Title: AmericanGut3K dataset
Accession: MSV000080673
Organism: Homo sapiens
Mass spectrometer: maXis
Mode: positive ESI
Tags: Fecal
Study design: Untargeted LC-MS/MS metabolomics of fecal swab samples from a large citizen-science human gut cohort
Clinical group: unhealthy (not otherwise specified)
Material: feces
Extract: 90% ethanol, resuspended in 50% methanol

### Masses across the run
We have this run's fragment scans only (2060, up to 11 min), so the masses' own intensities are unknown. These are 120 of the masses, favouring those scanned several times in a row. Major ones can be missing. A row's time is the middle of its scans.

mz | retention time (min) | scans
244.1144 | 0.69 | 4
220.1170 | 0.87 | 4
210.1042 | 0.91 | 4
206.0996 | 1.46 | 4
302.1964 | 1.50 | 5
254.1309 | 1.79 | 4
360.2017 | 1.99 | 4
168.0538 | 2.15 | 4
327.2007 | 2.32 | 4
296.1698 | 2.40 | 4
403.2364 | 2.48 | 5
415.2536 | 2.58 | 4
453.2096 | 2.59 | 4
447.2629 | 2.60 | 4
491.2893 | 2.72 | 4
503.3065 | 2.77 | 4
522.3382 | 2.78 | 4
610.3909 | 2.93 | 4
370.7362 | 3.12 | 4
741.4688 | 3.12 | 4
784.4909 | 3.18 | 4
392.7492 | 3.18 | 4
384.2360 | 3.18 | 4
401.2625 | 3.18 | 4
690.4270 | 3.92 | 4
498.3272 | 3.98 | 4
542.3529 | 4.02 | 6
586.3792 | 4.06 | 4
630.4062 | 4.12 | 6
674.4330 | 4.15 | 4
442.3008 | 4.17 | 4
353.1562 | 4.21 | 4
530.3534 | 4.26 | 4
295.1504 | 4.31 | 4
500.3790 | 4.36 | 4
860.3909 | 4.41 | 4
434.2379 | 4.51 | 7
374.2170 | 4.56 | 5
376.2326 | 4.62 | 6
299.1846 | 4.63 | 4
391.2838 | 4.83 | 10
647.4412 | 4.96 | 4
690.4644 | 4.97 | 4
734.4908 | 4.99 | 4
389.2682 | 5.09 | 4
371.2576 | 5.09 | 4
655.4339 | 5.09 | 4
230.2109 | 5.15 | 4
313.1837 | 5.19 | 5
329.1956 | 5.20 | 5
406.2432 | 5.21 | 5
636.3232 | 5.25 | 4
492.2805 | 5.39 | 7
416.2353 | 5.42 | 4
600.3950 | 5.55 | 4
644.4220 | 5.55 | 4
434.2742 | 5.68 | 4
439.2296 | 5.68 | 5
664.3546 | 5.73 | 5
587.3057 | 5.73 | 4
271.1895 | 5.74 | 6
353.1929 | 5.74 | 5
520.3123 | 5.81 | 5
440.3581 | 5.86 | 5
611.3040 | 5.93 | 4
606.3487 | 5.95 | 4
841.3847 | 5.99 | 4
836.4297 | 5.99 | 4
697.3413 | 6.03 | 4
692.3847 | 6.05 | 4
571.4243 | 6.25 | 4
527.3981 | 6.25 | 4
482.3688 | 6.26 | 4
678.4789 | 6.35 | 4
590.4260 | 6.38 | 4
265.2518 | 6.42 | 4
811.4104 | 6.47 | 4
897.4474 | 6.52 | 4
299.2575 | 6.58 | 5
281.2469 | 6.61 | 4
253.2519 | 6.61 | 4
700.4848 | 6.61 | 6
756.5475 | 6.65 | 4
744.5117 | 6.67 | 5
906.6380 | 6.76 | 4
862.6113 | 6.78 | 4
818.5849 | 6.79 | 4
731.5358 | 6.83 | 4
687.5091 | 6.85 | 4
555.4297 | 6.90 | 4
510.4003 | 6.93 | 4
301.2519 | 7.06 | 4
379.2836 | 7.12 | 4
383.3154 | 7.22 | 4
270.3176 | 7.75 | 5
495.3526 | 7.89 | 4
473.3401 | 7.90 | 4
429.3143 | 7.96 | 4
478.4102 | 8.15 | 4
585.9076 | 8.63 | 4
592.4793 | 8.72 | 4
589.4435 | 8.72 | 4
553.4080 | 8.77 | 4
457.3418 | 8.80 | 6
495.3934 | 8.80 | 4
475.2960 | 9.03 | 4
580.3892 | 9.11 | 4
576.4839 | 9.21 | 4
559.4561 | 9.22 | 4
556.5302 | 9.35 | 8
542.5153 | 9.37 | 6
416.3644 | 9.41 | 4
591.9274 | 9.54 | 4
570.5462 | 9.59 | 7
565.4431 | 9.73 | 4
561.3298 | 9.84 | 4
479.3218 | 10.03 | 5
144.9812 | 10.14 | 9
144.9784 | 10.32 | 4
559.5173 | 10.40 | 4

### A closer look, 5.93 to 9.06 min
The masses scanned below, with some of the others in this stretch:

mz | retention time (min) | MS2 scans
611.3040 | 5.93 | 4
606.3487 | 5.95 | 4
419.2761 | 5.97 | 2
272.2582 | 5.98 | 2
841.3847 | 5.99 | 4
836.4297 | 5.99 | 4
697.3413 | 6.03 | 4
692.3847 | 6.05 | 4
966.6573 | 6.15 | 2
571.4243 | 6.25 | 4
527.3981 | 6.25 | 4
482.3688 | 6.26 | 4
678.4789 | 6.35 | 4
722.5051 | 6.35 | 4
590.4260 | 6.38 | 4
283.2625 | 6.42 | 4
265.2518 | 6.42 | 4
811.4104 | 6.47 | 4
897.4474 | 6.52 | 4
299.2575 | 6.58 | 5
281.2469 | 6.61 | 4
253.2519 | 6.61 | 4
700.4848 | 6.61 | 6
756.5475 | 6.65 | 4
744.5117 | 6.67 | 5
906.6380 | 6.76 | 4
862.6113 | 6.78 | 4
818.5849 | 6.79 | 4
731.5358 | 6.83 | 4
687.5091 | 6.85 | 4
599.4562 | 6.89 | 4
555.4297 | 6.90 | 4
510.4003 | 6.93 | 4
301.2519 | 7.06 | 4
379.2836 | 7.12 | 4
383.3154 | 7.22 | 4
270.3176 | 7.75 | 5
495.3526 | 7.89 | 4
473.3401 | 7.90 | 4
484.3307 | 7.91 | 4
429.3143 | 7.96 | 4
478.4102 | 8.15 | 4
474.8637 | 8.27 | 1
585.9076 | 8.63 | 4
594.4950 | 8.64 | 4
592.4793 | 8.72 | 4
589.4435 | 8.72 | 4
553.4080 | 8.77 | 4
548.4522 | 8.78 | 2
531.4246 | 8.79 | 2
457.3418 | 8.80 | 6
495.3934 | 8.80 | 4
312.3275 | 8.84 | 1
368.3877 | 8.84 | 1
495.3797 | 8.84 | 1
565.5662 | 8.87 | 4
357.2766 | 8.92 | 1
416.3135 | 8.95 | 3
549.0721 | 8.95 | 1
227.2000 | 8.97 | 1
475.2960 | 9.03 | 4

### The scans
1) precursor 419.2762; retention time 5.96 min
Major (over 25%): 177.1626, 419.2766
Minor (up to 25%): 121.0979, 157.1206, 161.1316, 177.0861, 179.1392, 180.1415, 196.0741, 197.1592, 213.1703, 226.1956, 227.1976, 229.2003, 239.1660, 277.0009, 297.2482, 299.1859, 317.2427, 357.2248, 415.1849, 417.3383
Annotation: Ion formula probably C25H39O5+. A better scan would help confirm this.

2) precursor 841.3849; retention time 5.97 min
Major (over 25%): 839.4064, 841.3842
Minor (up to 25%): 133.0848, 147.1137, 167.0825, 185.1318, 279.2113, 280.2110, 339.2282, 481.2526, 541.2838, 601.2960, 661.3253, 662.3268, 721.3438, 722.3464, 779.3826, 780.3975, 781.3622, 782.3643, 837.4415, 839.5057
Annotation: Ion formula probably C41H54N8NaO10+. A better scan would help confirm this.
Fragment ions: 185.1318 = C14H17+; 279.2113 = C10H27N6O3+; 779.3826 = C40H52N8NaO7+ loss of CH2O3; 841.3842 = precursor

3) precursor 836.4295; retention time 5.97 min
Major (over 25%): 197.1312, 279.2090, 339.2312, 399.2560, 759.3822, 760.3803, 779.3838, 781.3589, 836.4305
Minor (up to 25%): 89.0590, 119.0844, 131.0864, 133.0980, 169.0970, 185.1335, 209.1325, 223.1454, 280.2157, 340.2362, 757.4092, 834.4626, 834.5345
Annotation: Fragments with one fitting formula: 119.0844 C9H11+, 89.0590 C4H9O2+.

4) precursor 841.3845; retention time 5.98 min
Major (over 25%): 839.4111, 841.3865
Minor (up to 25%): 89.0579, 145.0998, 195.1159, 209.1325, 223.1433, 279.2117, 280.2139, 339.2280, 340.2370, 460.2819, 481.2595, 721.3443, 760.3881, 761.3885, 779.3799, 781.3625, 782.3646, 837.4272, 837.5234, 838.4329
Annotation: Fragments with one fitting formula: 145.0998 C11H13+.

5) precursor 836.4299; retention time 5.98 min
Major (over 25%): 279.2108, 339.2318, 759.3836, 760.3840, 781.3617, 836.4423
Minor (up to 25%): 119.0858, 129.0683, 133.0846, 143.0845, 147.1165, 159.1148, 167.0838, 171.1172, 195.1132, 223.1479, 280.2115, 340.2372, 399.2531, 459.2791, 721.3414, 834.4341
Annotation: Ion formula probably C39H66NO18+. This ion alone may not settle the call.
Fragment ions: 129.0683 = C10H9+; 143.0845 = C11H11+; 147.1165 = C11H15+; 159.1148 = C12H15+; 167.0838 = C13H11+; 223.1479 = C17H19+; 339.2318 = C23H31O2+; 399.2531 = C28H33NO+•; 459.2791 = C20H43O11+; 721.3414 = C37H53O14+; 759.3836 = C33H61NO18+•; 760.3840 = C37H60O16+•

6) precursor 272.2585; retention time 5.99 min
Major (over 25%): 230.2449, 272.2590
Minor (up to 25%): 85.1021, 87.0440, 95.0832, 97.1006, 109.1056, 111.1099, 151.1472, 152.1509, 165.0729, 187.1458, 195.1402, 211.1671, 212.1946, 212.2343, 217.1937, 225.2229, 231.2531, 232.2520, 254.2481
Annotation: Ranked ion formulas (unconfirmed): C16H34NO2+ 0.40. Fragments with one fitting formula: 87.0440 C4H7O2+.

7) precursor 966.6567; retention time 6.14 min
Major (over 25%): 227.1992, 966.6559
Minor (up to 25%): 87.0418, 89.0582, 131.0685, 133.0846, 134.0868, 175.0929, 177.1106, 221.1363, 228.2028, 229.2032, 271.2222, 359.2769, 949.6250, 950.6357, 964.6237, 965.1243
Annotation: C46H96NO19+; most likely C46H92O19 as [M+NH4]+. No structure assigned.
Fragment ions: 89.0582 = C4H9O2+; 227.1992 = C14H27O2+; 966.6559 = precursor
Chance of each structure for C46H92O19 [M+NH4]+: CCCCCCCCCCCC(=O)OCCOCCOCCOCCOCCOCCOCCOCCOCCOCCOCCOCCOCCOCCOCCOCCOCCO (in silico), p=0.19; something else, p=0.81

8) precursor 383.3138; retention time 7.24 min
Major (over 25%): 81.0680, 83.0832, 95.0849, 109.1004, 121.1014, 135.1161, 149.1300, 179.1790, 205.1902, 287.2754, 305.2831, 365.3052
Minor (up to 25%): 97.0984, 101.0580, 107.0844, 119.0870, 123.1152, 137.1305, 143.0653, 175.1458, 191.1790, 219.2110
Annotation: C23H43O4+; most likely C23H42O4 as [M+H]+. No structure assigned.
Fragment ions: 95.0849 = C7H11+; 101.0580 = C5H9O2+; 107.0844 = C8H11+; 109.1004 = C8H13+; 121.1014 = C9H13+; 123.1152 = C9H15+; 135.1161 = C10H15+; 179.1790 = C13H23+; 191.1790 = C14H23+; 305.2831 = C21H37O+ loss of C2H6O3
Chance of each structure for C23H42O4 [M+H]+: 2,4-dihydroxyhenicosa-12,15-dienyl acetate, CCCCCC=CCC=CCCCCCCCC(O)CC(O)COC(C)=O, p=0.37; something else, p=0.63

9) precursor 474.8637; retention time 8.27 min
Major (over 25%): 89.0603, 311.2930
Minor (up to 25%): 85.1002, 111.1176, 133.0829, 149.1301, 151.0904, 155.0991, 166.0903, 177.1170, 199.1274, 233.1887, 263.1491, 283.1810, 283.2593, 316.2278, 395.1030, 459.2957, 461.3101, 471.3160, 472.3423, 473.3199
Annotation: Fragments with one fitting formula: 85.1002 C6H13+.

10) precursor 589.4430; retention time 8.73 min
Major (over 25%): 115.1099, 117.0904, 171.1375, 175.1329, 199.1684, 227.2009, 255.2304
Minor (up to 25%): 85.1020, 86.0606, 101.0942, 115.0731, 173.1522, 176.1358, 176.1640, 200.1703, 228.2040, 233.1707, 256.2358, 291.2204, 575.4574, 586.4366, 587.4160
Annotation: Ion formula probably C36H61O6+. A better scan would help confirm this.
Fragment ions: 117.0904 = C6H13O2+; 171.1375 = C10H19O2+; 173.1522 = C10H21O2+; 175.1329 = C9H19O3+; 199.1684 = C12H23O2+; 255.2304 = C16H31O2+

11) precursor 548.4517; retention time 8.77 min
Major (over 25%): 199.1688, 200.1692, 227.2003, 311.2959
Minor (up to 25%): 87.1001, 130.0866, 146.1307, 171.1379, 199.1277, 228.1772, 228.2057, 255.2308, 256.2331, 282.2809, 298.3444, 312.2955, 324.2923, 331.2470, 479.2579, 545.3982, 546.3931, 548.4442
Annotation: Ion formula probably C30H62NO7+. A better scan would help confirm this.
Fragment ions: 171.1379 = C10H19O2+; 199.1688 = C12H23O2+; 227.2003 = C14H27O2+; 255.2308 = C16H31O2+; 298.3444 = C20H44N+; 331.2470 = C18H35O5+; 548.4442 = precursor

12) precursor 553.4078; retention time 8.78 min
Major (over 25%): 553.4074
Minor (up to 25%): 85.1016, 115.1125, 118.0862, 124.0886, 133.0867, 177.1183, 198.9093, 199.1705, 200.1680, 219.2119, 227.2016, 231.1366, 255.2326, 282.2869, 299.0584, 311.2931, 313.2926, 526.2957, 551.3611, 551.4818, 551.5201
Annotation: Composition C30H58NaO7+; not identified further. This ion alone may not settle the call.

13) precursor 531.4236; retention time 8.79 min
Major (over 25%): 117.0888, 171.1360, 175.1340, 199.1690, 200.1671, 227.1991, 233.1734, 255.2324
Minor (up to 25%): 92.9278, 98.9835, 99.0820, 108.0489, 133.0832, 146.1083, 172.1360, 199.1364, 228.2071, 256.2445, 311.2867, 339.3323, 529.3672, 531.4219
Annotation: Composition C30H59O7+; not identified further. A better scan would help confirm this.
Fragment ions: 146.1083 = C11H14+•; 171.1360 = C10H19O2+; 199.1690 = C12H23O2+; 227.1991 = C14H27O2+; 233.1734 = C12H25O4+; 531.4219 = precursor

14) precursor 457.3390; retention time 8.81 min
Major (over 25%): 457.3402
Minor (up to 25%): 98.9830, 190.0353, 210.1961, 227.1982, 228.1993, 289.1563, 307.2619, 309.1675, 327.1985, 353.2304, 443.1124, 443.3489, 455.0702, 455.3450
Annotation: Ion formula probably C28H45N2O3+. A better scan would help confirm this.

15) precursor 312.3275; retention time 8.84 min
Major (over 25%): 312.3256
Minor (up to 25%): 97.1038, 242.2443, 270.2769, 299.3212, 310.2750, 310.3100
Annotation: Ion formula probably C20H42NO+. A better scan would help confirm this.

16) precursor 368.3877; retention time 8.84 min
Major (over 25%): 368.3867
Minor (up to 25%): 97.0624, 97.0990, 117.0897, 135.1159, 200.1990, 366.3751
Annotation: Ion formula probably C24H50NO+. A better scan would help confirm this.

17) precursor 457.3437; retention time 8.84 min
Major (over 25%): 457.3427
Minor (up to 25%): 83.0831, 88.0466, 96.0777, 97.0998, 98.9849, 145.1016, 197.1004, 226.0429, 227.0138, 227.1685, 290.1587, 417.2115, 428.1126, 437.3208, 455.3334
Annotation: Ion formula probably C28H45N2O3+. A better scan would help confirm this.

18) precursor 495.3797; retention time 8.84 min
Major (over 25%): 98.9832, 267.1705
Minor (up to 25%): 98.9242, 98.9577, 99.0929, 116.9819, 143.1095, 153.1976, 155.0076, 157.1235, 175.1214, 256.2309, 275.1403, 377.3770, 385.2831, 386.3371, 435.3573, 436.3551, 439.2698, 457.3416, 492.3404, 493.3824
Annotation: Ion formula probably C26H56O6P+. A better scan would help confirm this.
Fragment ions: 98.9832 = H4O4P+; 267.1705 = C12H28O4P+; 435.3573 = C24H52O4P+ loss of C2H4O2

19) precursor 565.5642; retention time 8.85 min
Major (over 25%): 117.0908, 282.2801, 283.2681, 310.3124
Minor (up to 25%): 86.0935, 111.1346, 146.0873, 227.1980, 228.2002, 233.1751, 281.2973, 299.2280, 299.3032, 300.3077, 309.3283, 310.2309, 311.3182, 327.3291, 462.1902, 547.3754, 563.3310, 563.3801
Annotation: Fragments with one fitting formula: 117.0908 C6H13O2+.

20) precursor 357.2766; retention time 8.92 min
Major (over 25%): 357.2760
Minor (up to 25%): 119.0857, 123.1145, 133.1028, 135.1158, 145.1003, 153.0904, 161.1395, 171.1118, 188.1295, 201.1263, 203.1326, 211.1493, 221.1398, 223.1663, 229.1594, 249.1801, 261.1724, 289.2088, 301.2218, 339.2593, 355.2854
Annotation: Ion formula probably C24H37O2+. A better scan would help confirm this.

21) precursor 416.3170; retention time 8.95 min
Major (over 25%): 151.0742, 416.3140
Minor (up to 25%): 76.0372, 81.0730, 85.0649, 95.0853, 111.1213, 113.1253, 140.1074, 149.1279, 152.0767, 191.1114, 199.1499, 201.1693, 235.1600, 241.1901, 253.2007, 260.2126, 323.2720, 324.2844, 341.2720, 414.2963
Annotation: Ion formula probably C26H42NO3+.

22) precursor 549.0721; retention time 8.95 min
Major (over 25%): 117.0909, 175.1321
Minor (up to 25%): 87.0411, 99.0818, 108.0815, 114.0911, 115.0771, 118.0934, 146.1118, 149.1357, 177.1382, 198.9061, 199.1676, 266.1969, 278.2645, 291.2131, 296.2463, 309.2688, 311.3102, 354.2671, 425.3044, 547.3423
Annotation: Fragments with one fitting formula: 117.0909 C6H13O2+, 114.0911 C6H12NO+.

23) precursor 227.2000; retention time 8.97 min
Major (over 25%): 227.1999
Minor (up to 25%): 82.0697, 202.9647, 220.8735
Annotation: Ion formula probably C14H27O2+.

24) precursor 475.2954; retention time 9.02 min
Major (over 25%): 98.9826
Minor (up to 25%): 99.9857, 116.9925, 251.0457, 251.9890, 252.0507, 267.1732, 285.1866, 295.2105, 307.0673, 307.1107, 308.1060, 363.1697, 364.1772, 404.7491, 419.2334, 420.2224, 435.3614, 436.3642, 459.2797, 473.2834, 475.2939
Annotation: Ion formula probably C28H44O4P+. A better scan would help confirm this.
Fragment ions: 98.9826 = H4O4P+; 251.0457 = C12H12O4P+; 267.1732 = C19H23O+; 363.1697 = C20H28O4P+; 419.2334 = C24H36O4P+ loss of C4H8; 475.2939 = precursor
Chance of each structure for C28H43O4P [M+H]+: CC(C)(C)CC(C)(C)c1ccc(OP(=O)(O)Oc2ccc(C(C)(C)CC(C)(C)C)cc2)cc1, p=0.12; bis(2,4-ditert-butylphenyl) hydrogen phosphate, CC(C)(C)c1ccc(OP(=O)(O)Oc2ccc(C(C)(C)C)cc2C(C)(C)C)c(C(C)(C)C)c1, p=0.04; something else, p=0.84

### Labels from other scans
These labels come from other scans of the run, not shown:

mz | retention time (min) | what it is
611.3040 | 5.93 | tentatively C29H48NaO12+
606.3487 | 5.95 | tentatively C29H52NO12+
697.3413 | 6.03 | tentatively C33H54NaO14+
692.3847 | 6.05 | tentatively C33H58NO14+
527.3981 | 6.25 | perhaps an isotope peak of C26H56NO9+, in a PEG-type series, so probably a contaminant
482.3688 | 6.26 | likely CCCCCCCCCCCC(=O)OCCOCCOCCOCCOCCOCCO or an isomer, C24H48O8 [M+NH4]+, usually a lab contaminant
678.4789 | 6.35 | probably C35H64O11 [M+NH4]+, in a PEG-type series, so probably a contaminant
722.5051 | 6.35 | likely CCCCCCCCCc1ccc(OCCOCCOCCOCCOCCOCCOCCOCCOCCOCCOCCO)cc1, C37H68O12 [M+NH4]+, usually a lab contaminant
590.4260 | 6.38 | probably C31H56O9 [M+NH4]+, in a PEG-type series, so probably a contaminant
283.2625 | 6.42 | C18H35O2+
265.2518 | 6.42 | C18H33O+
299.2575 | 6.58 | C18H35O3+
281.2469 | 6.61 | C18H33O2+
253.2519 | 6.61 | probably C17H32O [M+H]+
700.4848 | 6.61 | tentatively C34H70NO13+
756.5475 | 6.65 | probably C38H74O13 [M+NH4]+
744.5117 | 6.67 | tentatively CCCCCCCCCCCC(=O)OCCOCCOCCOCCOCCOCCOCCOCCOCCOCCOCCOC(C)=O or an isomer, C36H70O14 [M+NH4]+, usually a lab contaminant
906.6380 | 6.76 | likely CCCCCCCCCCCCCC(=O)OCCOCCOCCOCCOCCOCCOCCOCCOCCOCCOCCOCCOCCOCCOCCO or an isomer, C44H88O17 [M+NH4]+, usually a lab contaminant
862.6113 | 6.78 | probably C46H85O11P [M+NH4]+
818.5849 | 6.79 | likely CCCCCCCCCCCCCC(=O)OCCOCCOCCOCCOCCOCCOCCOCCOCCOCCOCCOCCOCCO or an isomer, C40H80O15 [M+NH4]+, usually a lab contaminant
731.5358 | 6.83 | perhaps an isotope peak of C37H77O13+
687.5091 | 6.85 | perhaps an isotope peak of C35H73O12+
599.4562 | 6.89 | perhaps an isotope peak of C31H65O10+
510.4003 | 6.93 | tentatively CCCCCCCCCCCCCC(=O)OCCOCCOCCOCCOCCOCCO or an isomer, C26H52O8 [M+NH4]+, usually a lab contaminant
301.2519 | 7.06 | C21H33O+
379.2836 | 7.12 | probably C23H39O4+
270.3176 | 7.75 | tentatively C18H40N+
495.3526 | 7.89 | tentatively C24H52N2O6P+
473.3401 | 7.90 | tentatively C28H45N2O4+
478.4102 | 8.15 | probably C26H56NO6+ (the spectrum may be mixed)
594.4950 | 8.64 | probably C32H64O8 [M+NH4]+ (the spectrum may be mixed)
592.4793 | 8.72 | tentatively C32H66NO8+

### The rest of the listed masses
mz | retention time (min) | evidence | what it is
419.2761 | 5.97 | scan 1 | tentatively C25H39O5+
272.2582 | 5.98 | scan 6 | not assigned
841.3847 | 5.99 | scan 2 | tentatively C41H54N8NaO10+
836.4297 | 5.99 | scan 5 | tentatively C39H66NO18+
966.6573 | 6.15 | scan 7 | probably C46H92O19 [M+NH4]+
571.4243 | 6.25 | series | likely an ethoxylated polymer, in a series with steps of C2H4O
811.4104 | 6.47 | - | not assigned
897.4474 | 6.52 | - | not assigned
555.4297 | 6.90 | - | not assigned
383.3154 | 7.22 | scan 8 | probably C23H42O4 [M+H]+
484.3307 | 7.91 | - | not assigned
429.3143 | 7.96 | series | likely an ethoxylated polymer, in a series with steps of C2H4O
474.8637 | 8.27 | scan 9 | not assigned
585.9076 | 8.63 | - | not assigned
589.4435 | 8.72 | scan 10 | tentatively C36H61O6+
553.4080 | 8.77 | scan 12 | probably C30H58NaO7+
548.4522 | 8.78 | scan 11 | tentatively C30H62NO7+
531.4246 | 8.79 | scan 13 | probably C30H59O7+
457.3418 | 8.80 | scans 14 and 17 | tentatively C28H45N2O3+
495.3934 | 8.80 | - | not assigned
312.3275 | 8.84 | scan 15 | tentatively C20H42NO+
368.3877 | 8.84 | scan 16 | tentatively C24H50NO+
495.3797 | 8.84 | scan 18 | tentatively C26H56O6P+
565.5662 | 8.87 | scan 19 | not assigned
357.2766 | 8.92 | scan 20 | tentatively C24H37O2+
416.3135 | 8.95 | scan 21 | tentatively C26H42NO3+
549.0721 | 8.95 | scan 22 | not assigned
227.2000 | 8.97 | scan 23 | tentatively C14H27O2+
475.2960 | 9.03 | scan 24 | tentatively C28H44O4P+